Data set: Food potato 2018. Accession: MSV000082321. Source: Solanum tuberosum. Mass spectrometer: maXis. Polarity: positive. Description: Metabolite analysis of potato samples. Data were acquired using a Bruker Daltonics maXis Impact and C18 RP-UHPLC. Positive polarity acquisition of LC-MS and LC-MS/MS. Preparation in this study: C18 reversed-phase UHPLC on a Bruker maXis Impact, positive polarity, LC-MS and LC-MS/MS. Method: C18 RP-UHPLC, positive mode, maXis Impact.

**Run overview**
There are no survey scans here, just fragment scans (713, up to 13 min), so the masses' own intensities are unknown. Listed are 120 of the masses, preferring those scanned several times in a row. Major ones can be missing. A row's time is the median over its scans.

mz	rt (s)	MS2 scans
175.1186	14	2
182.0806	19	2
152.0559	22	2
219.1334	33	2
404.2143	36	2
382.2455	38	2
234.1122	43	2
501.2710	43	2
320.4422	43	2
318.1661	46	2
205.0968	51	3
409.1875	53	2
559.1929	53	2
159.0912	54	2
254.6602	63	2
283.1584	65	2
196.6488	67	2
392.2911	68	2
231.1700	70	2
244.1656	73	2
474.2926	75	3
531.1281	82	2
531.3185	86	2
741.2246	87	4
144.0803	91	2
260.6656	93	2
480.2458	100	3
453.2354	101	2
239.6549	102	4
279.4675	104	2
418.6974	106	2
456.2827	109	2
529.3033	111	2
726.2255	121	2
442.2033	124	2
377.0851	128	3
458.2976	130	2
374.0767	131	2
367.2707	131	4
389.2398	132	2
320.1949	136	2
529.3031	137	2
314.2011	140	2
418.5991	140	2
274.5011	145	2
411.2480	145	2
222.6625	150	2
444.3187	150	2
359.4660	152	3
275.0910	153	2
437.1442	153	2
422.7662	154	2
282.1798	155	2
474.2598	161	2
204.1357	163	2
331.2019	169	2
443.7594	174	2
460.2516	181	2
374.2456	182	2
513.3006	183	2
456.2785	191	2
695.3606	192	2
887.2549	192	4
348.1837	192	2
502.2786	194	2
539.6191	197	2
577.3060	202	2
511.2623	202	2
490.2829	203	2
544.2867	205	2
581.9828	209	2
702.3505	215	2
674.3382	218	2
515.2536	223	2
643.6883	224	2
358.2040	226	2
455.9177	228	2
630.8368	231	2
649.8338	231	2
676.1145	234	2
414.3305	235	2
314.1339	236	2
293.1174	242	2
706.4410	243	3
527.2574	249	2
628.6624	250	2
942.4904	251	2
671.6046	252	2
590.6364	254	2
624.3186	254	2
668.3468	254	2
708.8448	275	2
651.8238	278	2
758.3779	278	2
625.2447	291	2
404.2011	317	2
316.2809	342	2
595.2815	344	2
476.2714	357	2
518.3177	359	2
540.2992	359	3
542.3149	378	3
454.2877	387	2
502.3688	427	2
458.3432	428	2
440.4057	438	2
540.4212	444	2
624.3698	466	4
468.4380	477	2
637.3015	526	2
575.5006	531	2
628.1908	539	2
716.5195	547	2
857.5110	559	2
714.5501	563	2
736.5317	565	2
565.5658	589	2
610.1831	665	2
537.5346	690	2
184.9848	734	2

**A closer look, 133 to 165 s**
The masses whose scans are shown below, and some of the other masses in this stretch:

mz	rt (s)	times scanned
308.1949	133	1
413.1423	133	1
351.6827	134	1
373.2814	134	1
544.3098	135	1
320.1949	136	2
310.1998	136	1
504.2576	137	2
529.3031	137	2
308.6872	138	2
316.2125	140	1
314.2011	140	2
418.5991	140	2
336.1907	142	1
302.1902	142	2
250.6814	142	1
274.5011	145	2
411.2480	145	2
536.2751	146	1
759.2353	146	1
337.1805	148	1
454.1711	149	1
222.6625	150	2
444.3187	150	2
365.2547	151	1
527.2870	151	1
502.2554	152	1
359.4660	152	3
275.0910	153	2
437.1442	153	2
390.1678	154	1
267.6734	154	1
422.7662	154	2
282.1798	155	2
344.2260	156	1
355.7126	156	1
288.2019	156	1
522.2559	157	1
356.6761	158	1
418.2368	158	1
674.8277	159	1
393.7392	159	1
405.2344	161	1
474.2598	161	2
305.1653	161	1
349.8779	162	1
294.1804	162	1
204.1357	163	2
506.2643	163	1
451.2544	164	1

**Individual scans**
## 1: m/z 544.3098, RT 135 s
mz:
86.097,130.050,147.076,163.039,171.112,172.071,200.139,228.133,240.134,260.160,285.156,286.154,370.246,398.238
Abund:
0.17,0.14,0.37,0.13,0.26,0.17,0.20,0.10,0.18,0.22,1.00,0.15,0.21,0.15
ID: C23H42N7O8+; most likely C23H41N7O8 as [M+H]+. No structure assigned. Confidence 0.99. Likely class: Polypeptides.
Assigned peaks:
- 86.097 C5H12N+
- 130.050 C5H8NO3+
- 147.076 C5H11N2O3+
- 163.039 C9H7O3+
- 171.112 C8H15N2O2+
- 172.071 C6H10N3O3+
- 200.139 C9H18N3O2+
- 228.133 C10H18N3O3+
- 240.134 C11H18N3O3+
- 286.154 C16H20N3O2+
- 398.238 C18H32N5O5+

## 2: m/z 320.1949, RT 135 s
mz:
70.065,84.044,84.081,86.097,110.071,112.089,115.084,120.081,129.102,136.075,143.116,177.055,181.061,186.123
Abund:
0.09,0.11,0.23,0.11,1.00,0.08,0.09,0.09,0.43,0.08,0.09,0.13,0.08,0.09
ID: Tentative composition C15H27N3NaO3+. Another ion of the same compound would help confirm this. Confidence 0.84.
Assigned peaks:
- 70.065 C4H8N+
- 84.044 C4H6NO+
- 84.081 C5H10N+
- 86.097 C5H12N+
- 110.071 C5H8N3+
- 136.075 C8H10NO+
- 143.116 C7H15N2O+
- 181.061 C8H9N2O3+

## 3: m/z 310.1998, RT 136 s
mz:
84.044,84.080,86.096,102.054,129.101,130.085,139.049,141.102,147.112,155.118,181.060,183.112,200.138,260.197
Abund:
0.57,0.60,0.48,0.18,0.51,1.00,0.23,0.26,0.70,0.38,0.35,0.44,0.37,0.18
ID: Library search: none. No formula scored well. Fragments with one fitting formula: 102.054 C4H8NO2+, 86.096 C5H12N+, 84.080 C5H10N+, 84.044 C4H6NO+.

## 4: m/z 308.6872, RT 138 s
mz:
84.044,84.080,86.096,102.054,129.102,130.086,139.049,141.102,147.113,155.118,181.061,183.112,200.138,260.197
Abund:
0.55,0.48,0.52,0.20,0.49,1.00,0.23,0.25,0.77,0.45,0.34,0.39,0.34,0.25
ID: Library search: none. No formula scored well. Fragments with one fitting formula: 102.054 C4H8NO2+, 86.096 C5H12N+, 84.080 C5H10N+, 84.044 C4H6NO+.

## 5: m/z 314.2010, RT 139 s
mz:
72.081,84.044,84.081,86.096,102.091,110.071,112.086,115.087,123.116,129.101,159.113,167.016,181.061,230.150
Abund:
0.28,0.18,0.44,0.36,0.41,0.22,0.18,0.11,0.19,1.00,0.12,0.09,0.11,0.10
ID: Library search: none. No formula scored well. Fragments with one fitting formula: 115.087 C5H11N2O+, 86.096 C5H12N+, 84.081 C5H10N+, 72.081 C4H10N+.

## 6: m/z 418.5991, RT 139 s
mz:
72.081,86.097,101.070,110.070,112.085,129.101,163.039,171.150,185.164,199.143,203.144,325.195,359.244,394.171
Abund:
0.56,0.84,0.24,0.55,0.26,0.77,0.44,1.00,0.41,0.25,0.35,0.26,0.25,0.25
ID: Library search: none. No formula scored well. Fragments with one fitting formula: 101.070 C4H9N2O+, 86.097 C5H12N+, 72.081 C4H10N+.

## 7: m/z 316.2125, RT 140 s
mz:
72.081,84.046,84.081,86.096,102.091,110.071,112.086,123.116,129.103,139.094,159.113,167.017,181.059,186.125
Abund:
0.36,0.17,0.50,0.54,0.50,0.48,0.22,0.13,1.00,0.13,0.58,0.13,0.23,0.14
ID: C16H30NO5+; most likely C16H29NO5 as [M+H]+. No structure assigned. A better scan would help confirm this. Confidence 0.85.
Assigned peaks:
- 72.081 C4H10N+
- 84.081 C5H10N+
- 86.096 C5H12N+
- 102.091 C5H12NO+
- 123.116 C9H15+
- 186.125 C13H16N+
Chance of each structure for C16H29NO5 [M+H]+:
- COC(=O)CCC(=O)OCCN1C(C)(C)CC(O)CC1(C)C, p=9%
- CC1(C)CC(OC(=O)CCCC(=O)O)CC(C)(C)N1CCO (in silico), p=3%
- none of these, p=88%

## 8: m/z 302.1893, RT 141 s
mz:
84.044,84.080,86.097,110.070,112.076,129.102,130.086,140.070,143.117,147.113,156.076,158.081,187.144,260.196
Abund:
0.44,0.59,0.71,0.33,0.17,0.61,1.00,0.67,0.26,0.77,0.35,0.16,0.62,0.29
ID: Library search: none. No formula scored well. Fragments with one fitting formula: 86.097 C5H12N+, 84.080 C5H10N+, 84.044 C4H6NO+.

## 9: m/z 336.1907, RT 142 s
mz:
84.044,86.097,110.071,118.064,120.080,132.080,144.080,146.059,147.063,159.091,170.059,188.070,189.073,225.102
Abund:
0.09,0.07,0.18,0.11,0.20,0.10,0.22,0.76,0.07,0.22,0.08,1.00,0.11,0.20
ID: C17H26N3O4+; most likely C17H25N3O4 as [M+H]+. No structure assigned. Confidence 0.95.
Assigned peaks:
- 84.044 C4H6NO+
- 86.097 C5H12N+
- 110.071 C5H8N3+
- 118.064 C8H8N+
- 132.080 C9H10N+
- 144.080 C10H10N+
- 146.059 C9H8NO+
- 159.091 C10H11N2+
- 170.059 C11H8NO+
- 188.070 C11H10NO2+
- 225.102 C14H13N2O+

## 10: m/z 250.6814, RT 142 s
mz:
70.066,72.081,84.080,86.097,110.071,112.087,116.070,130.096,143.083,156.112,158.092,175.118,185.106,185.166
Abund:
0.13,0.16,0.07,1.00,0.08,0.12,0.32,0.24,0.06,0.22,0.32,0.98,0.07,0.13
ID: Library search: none. No formula scored well.

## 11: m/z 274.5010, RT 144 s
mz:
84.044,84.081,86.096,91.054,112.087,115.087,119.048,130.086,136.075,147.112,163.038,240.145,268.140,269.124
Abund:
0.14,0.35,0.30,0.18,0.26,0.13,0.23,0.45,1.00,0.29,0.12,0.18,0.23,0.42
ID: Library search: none. No formula scored well.

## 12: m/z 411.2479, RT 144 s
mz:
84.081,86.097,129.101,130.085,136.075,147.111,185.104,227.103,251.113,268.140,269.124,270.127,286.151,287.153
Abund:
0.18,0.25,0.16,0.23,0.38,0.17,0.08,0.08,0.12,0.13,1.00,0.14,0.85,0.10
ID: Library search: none. Ranked ion formulas (unconfirmed): C21H35N2O6+, score 0.20. Fragments with one fitting formula: 147.111 C6H15N2O2+, 86.097 C5H12N+, 84.081 C5H10N+.

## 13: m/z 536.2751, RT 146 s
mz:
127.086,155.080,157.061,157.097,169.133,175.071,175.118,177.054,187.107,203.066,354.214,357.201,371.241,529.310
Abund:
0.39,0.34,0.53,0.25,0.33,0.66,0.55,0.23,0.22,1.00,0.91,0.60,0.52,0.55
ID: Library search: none. No formula scored well.

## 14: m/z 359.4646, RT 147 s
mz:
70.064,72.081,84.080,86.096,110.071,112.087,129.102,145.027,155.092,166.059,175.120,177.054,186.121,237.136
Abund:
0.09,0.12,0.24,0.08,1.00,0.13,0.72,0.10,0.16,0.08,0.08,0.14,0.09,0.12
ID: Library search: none. No formula scored well. Fragments with one fitting formula: 86.096 C5H12N+, 84.080 C5H10N+, 72.081 C4H10N+, 70.064 C4H8N+.

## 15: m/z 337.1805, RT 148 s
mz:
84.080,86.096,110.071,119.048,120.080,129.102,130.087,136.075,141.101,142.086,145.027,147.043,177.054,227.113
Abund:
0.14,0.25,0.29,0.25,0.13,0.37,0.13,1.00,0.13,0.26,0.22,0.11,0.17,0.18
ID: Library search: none. No formula scored well. Fragments with one fitting formula: 130.087 C6H12NO2+, 86.096 C5H12N+, 84.080 C5H10N+.

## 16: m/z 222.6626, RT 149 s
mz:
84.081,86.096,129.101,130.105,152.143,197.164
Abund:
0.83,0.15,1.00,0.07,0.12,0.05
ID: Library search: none. No formula scored well.

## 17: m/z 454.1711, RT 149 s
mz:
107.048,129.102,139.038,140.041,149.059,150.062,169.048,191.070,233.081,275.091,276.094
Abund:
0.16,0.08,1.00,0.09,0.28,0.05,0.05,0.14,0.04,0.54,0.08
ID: [M+NH4]+ of C21H24O10; probably OCC1OC(Oc2cc(O)c3c(c2)OC(c2ccc(O)cc2)C(O)C3)C(O)C(O)C1O or a near isomer. Confidence 0.89. Likely class: Flavonoids.
Assigned peaks:
- 107.048 C7H7O+
- 139.038 C7H7O3+
- 149.059 C9H9O2+
- 169.048 C8H9O4+
- 191.070 C11H11O3+
- 233.081 C13H13O4+
- 275.091 C15H15O5+
Chance of each structure for C21H24O10 [M+NH4]+:
- OCC1OC(Oc2cc(O)c3c(c2)OC(c2ccc(O)cc2)C(O)C3)C(O)C(O)C1O, p=24%
- O=C(Cc1ccc(O)cc1)Cc1c(O)cc(O)cc1OC1OC(CO)C(O)C(O)C1O, p=4%
- none of these, p=72%

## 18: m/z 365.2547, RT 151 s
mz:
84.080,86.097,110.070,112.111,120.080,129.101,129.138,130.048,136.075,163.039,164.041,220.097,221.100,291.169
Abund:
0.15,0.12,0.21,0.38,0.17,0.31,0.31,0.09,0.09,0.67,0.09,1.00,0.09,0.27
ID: [M+H]+ of C19H32N4O3; best candidate, uncertain: COC(=O)c1ccc(C(=O)NCCCNCCCCNCCCN)cc1. A better scan would help confirm this. Confidence 0.61.
Assigned peaks:
- 84.080 C5H10N+
- 86.097 C5H12N+
- 110.070 C5H8N3+
- 112.111 C7H14N+
- 129.138 C7H17N2+
- 136.075 C8H10NO+
- 163.039 C9H7O3+
- 220.097 C12H14NO3+
- 291.169 C16H23N2O3+
Chance of each structure for C19H32N4O3 [M+H]+:
- COC(=O)c1ccc(C(=O)NCCCNCCCCNCCCN)cc1, p=61%
- none of these, p=39%

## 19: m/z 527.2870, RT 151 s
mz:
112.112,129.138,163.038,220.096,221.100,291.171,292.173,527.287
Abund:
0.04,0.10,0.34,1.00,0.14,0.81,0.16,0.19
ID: [M+H]+ of C28H38N4O6; best candidate, uncertain: O=C(C=Cc1ccc(O)c(O)c1)NCCCNCCCCNCCCNC(=O)C=Cc1ccc(O)c(O)c1. Confidence 0.64. Likely class: Cinnamic acids and derivatives.
Assigned peaks:
- 112.112 C7H14N+
- 129.138 C7H17N2+
- 163.038 C9H7O3+
- 220.096 C12H14NO3+
- 527.287 precursor
Chance of each structure for C28H38N4O6 [M+H]+:
- O=C(C=Cc1ccc(O)c(O)c1)NCCCNCCCCNCCCNC(=O)C=Cc1ccc(O)c(O)c1, p=64%
- NCCCNCCCCN(CCCNC(=O)C=Cc1ccc(O)c(O)c1)C(=O)C=Cc1ccc(O)c(O)c1, p=4%
- NCCCN(CCCCN(CCCN)C(=O)C=Cc1ccc(O)c(O)c1)C(=O)C=Cc1ccc(O)c(O)c1, p=4%
- none of these, p=28%

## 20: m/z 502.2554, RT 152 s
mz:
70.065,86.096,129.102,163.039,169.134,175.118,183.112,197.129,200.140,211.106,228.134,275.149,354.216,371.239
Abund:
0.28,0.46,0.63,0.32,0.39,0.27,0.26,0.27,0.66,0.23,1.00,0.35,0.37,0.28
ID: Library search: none. No formula scored well. Fragments with one fitting formula: 86.096 C5H12N+, 70.065 C4H8N+.

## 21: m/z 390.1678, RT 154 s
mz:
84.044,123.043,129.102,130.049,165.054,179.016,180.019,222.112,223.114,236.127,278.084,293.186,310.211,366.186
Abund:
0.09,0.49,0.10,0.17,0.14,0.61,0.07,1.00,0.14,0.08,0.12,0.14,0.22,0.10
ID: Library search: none. Ranked ion formulas (unconfirmed): C16H28N3O6S+, score 0.09. Mass differences fit SO3 to 310.211.

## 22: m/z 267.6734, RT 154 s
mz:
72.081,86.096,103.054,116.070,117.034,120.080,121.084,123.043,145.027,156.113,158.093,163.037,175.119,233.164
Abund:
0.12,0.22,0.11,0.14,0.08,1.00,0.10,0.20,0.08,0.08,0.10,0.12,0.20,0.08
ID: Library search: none. No formula scored well.

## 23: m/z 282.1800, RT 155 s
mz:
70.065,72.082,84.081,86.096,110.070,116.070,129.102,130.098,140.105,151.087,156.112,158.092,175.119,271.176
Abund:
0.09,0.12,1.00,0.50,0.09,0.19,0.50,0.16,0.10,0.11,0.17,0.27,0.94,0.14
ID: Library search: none. Ranked ion formulas (unconfirmed): C14H24N3O3+, score 0.49. Fragments with one fitting formula: 116.070 C5H10NO2+, 86.096 C5H12N+, 84.081 C5H10N+, 72.082 C4H10N+, 70.065 C4H8N+.

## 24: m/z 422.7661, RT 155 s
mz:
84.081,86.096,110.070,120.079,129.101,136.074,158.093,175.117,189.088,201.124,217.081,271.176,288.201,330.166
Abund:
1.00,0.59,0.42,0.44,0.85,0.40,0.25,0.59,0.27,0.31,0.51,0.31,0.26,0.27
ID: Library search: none. No formula scored well. Fragments with one fitting formula: 86.096 C5H12N+, 84.081 C5H10N+.

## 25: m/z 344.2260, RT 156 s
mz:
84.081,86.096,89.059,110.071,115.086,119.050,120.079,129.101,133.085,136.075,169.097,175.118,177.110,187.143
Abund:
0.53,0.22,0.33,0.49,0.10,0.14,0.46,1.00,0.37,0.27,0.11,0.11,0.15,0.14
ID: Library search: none. Ranked ion formulas (unconfirmed): C15H30N5O4+, score 0.13. Fragments with one fitting formula: 115.086 C5H11N2O+, 89.059 C4H9O2+, 86.096 C5H12N+, 84.081 C5H10N+.

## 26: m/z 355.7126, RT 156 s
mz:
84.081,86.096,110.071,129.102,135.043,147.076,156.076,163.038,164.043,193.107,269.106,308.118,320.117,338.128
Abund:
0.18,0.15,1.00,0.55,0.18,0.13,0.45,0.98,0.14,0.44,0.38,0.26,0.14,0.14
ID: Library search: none. No formula scored well. Fragments with one fitting formula: 86.096 C5H12N+, 84.081 C5H10N+.

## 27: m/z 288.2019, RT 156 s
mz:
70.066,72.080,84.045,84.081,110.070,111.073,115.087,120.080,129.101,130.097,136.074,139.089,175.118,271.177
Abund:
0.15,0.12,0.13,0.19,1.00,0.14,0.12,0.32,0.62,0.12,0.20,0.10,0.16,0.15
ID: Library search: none. Ranked ion formulas (unconfirmed): C12H26N5O3+, score 0.77. Top candidate: [M+H]+ of C12H25N5O3. Under C12H26N5O3+: fragments: 271.177 C12H23N4O3+, 175.118 C6H15N4O2+, 130.097 C5H12N3O+, 115.087 C5H11N2O+, 110.070 C5H8N3+, 84.081 C5H10N+, 84.045 C4H6NO+, 72.080 C4H10N+, 70.066 C4H8N+.

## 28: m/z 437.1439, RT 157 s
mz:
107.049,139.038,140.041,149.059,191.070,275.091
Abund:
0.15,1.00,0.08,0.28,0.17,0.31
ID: Appears at about the same time as scan 17, and together they fit one molecule, C21H24O10, as [M+NH4]+ there and [M+H]+ here. Level 2: C21H24O10 | [M+H]+ | c1c(OC2OC(CO)C(O)C(O)C2O)cc(O)c2c1OC(c1ccc(O)cc1)C(O)C2 A positional isomer or stereoisomer could give the same spectrum.
Assigned peaks:
- 107.049 C7H7O+
- 139.038 C7H7O3+
- 149.059 C9H9O2+
- 191.070 C11H11O3+
- 275.091 C15H15O5+

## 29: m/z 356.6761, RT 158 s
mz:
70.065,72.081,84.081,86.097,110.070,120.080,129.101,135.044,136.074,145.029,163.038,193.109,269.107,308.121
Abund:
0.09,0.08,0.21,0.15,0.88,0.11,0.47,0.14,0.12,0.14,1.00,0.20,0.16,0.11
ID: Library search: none. No formula scored well. Fragments with one fitting formula: 86.097 C5H12N+, 84.081 C5H10N+, 72.081 C4H10N+, 70.065 C4H8N+.

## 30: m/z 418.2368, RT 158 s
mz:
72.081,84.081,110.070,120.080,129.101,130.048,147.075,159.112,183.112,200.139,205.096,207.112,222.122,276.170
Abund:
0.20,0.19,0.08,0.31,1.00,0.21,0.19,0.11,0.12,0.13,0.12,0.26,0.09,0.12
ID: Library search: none. No formula scored well. Fragments with one fitting formula: 84.081 C5H10N+, 72.081 C4H10N+.

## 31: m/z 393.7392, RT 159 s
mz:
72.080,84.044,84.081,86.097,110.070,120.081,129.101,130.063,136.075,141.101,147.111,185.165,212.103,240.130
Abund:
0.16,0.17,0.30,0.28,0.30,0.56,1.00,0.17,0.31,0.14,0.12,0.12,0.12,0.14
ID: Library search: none. No formula scored well. Fragments with one fitting formula: 86.097 C5H12N+, 84.081 C5H10N+, 72.080 C4H10N+.

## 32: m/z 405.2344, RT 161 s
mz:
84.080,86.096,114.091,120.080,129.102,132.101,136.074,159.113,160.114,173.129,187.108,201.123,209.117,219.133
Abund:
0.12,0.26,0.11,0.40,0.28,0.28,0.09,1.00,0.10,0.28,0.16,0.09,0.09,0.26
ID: C17H33N4O7+; most likely C17H32N4O7 as [M+H]+. No structure assigned. Confidence 0.93. Likely class: Polypeptides. A better scan would help confirm this.
Assigned peaks:
- 84.080 C5H10N+
- 86.096 C5H12N+
- 114.091 C6H12NO+
- 132.101 C6H14NO2+
- 136.074 C8H10NO+
- 159.113 C7H15N2O2+
- 173.129 C8H17N2O2+
- 187.108 C8H15N2O3+
- 201.123 C9H17N2O3+
- 209.117 C12H17O3+
- 219.133 C9H19N2O4+
Chance of each structure for C17H32N4O7 [M+H]+:
- CC(C)CC(NC(=O)C(CO)NC(=O)C(NC(=O)C(N)CO)C(C)C)C(=O)O (in silico), p=14%
- CCC(C)C(NC(=O)C(CO)NC(=O)C(NC(=O)C(N)CO)C(C)C)C(=O)O (in silico), p=5%
- none of these, p=81%

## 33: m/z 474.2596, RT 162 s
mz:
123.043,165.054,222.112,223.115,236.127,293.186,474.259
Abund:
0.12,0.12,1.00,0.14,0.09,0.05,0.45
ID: [M+H]+ of C25H35N3O6, probably Di-dihydrocaffeoyl spermidine, O=C(CCc1ccc(O)c(O)c1)NCCCCNCCCNC(=O)CCc1ccc(O)c(O)c1. Confidence 0.81. Likely class: Phenols.
Assigned peaks:
- 123.043 C7H7O2+ from *Cc1ccc(O)c(O)c1
- 165.054 C9H9O3+ from *C(=O)CCc1ccc(O)c(O)c1
- 222.112 C12H16NO3+ from *CCCNC(=O)CCc1ccc(O)c(O)c1
- 236.127 C13H18NO3+ from *CCCCNC(=O)CCc1ccc(O)c(O)c1
- 293.186 C16H25N2O3+
- 474.259 precursor
Chance of each structure for C25H35N3O6 [M+H]+:
- Di-dihydrocaffeoyl spermidine, O=C(CCc1ccc(O)c(O)c1)NCCCCNCCCNC(=O)CCc1ccc(O)c(O)c1, p=81%
- NCCCCN(CCCNC(=O)CCc1ccc(O)c(O)c1)C(=O)CCc1ccc(O)c(O)c1, p=6%
- NCCCNCCCCN(C(=O)CCc1ccc(O)c(O)c1)C(=O)CCc1ccc(O)c(O)c1, p=3%
- NCCCN(CCCCNC(=O)CCc1ccc(O)c(O)c1)C(=O)CCc1ccc(O)c(O)c1, p=3%
- none of these, p=7%

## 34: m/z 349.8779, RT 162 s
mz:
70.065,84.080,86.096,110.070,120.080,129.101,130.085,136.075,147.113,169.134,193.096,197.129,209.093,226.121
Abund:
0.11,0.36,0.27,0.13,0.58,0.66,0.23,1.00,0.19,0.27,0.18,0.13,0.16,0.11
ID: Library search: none. No formula scored well. Fragments with one fitting formula: 86.096 C5H12N+, 84.080 C5H10N+, 70.065 C4H8N+.

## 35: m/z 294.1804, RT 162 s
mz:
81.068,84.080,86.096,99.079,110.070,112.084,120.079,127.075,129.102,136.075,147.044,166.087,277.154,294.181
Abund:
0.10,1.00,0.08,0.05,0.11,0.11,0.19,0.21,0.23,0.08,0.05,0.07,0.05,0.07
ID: The ion is best explained as C15H24N3O3+.
Assigned peaks:
- 81.068 C6H9+
- 84.080 C5H10N+
- 86.096 C5H12N+
- 99.079 C6H11O+
- 110.070 C5H8N3+
- 127.075 C7H11O2+
- 136.075 C8H10NO+
- 147.044 C9H7O2+
- 166.087 C9H12NO2+
- 277.154 C15H21N2O3+
- 294.181 precursor

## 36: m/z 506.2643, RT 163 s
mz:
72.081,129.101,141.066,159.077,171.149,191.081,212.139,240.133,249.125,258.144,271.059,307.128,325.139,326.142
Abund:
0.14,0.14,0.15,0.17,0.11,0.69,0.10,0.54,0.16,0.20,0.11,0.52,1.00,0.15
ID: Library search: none. No formula scored well. Fragments with one fitting formula: 72.081 C4H10N+.

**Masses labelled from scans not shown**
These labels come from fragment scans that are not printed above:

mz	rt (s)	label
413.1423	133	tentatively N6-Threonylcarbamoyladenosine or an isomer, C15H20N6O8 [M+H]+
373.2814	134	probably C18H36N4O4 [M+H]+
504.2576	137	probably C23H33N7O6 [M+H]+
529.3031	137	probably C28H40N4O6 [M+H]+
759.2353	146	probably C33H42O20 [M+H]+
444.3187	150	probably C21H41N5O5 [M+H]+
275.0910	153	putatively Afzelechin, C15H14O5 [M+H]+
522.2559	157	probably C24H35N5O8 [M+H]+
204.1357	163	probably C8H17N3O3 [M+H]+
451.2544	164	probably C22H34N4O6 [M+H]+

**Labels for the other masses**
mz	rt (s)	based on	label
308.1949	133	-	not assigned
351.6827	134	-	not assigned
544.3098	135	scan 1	probably C23H41N7O8 [M+H]+
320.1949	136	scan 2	tentatively C15H27N3NaO3+
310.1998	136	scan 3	not assigned
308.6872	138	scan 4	not assigned
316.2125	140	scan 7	probably C16H29NO5 [M+H]+
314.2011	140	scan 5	not assigned
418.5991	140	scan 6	not assigned
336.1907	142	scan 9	probably C17H25N3O4 [M+H]+
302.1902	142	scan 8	not assigned
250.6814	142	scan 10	not assigned
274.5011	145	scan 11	not assigned
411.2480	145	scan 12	not assigned
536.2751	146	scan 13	not assigned
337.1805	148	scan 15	not assigned
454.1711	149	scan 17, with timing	probably [M+NH4]+ of the molecule that gives 437.1442 (C21H24O10)
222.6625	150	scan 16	not assigned
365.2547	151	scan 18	tentatively COC(=O)c1ccc(C(=O)NCCCNCCCCNCCCN)cc1, C19H32N4O3 [M+H]+
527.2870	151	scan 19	tentatively O=C(C=Cc1ccc(O)c(O)c1)NCCCNCCCCNCCCNC(=O)C=Cc1ccc(O)c(O)c1, C28H38N4O6 [M+H]+
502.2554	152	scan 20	not assigned
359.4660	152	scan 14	not assigned
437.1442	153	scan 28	putatively OCC1OC(Oc2cc(O)c3c(c2)OC(c2ccc(O)cc2)C(O)C3)C(O)C(O)C1O or an isomer, C21H24O10 [M+H]+
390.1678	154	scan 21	not assigned
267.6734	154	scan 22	not assigned
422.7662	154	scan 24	not assigned
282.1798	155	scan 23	not assigned
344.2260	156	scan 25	not assigned
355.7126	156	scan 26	not assigned
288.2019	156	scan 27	not assigned
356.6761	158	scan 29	not assigned
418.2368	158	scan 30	not assigned
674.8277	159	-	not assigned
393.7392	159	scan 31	not assigned
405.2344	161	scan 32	probably C17H32N4O7 [M+H]+
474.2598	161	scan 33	likely Di-dihydrocaffeoyl spermidine, C25H35N3O6 [M+H]+
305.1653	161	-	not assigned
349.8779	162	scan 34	not assigned
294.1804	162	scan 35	C15H24N3O3+
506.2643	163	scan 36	not assigned

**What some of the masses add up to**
- At 153 s, 2 masses probably come from one molecule, putatively OCC1OC(Oc2cc(O)c3c(c2)OC(c2ccc(O)cc2)C(O)C3)C(O)C(O)C1O or an isomer (C21H24O10): 437.1442 [M+H]+ and 454.1711 [M+NH4]+.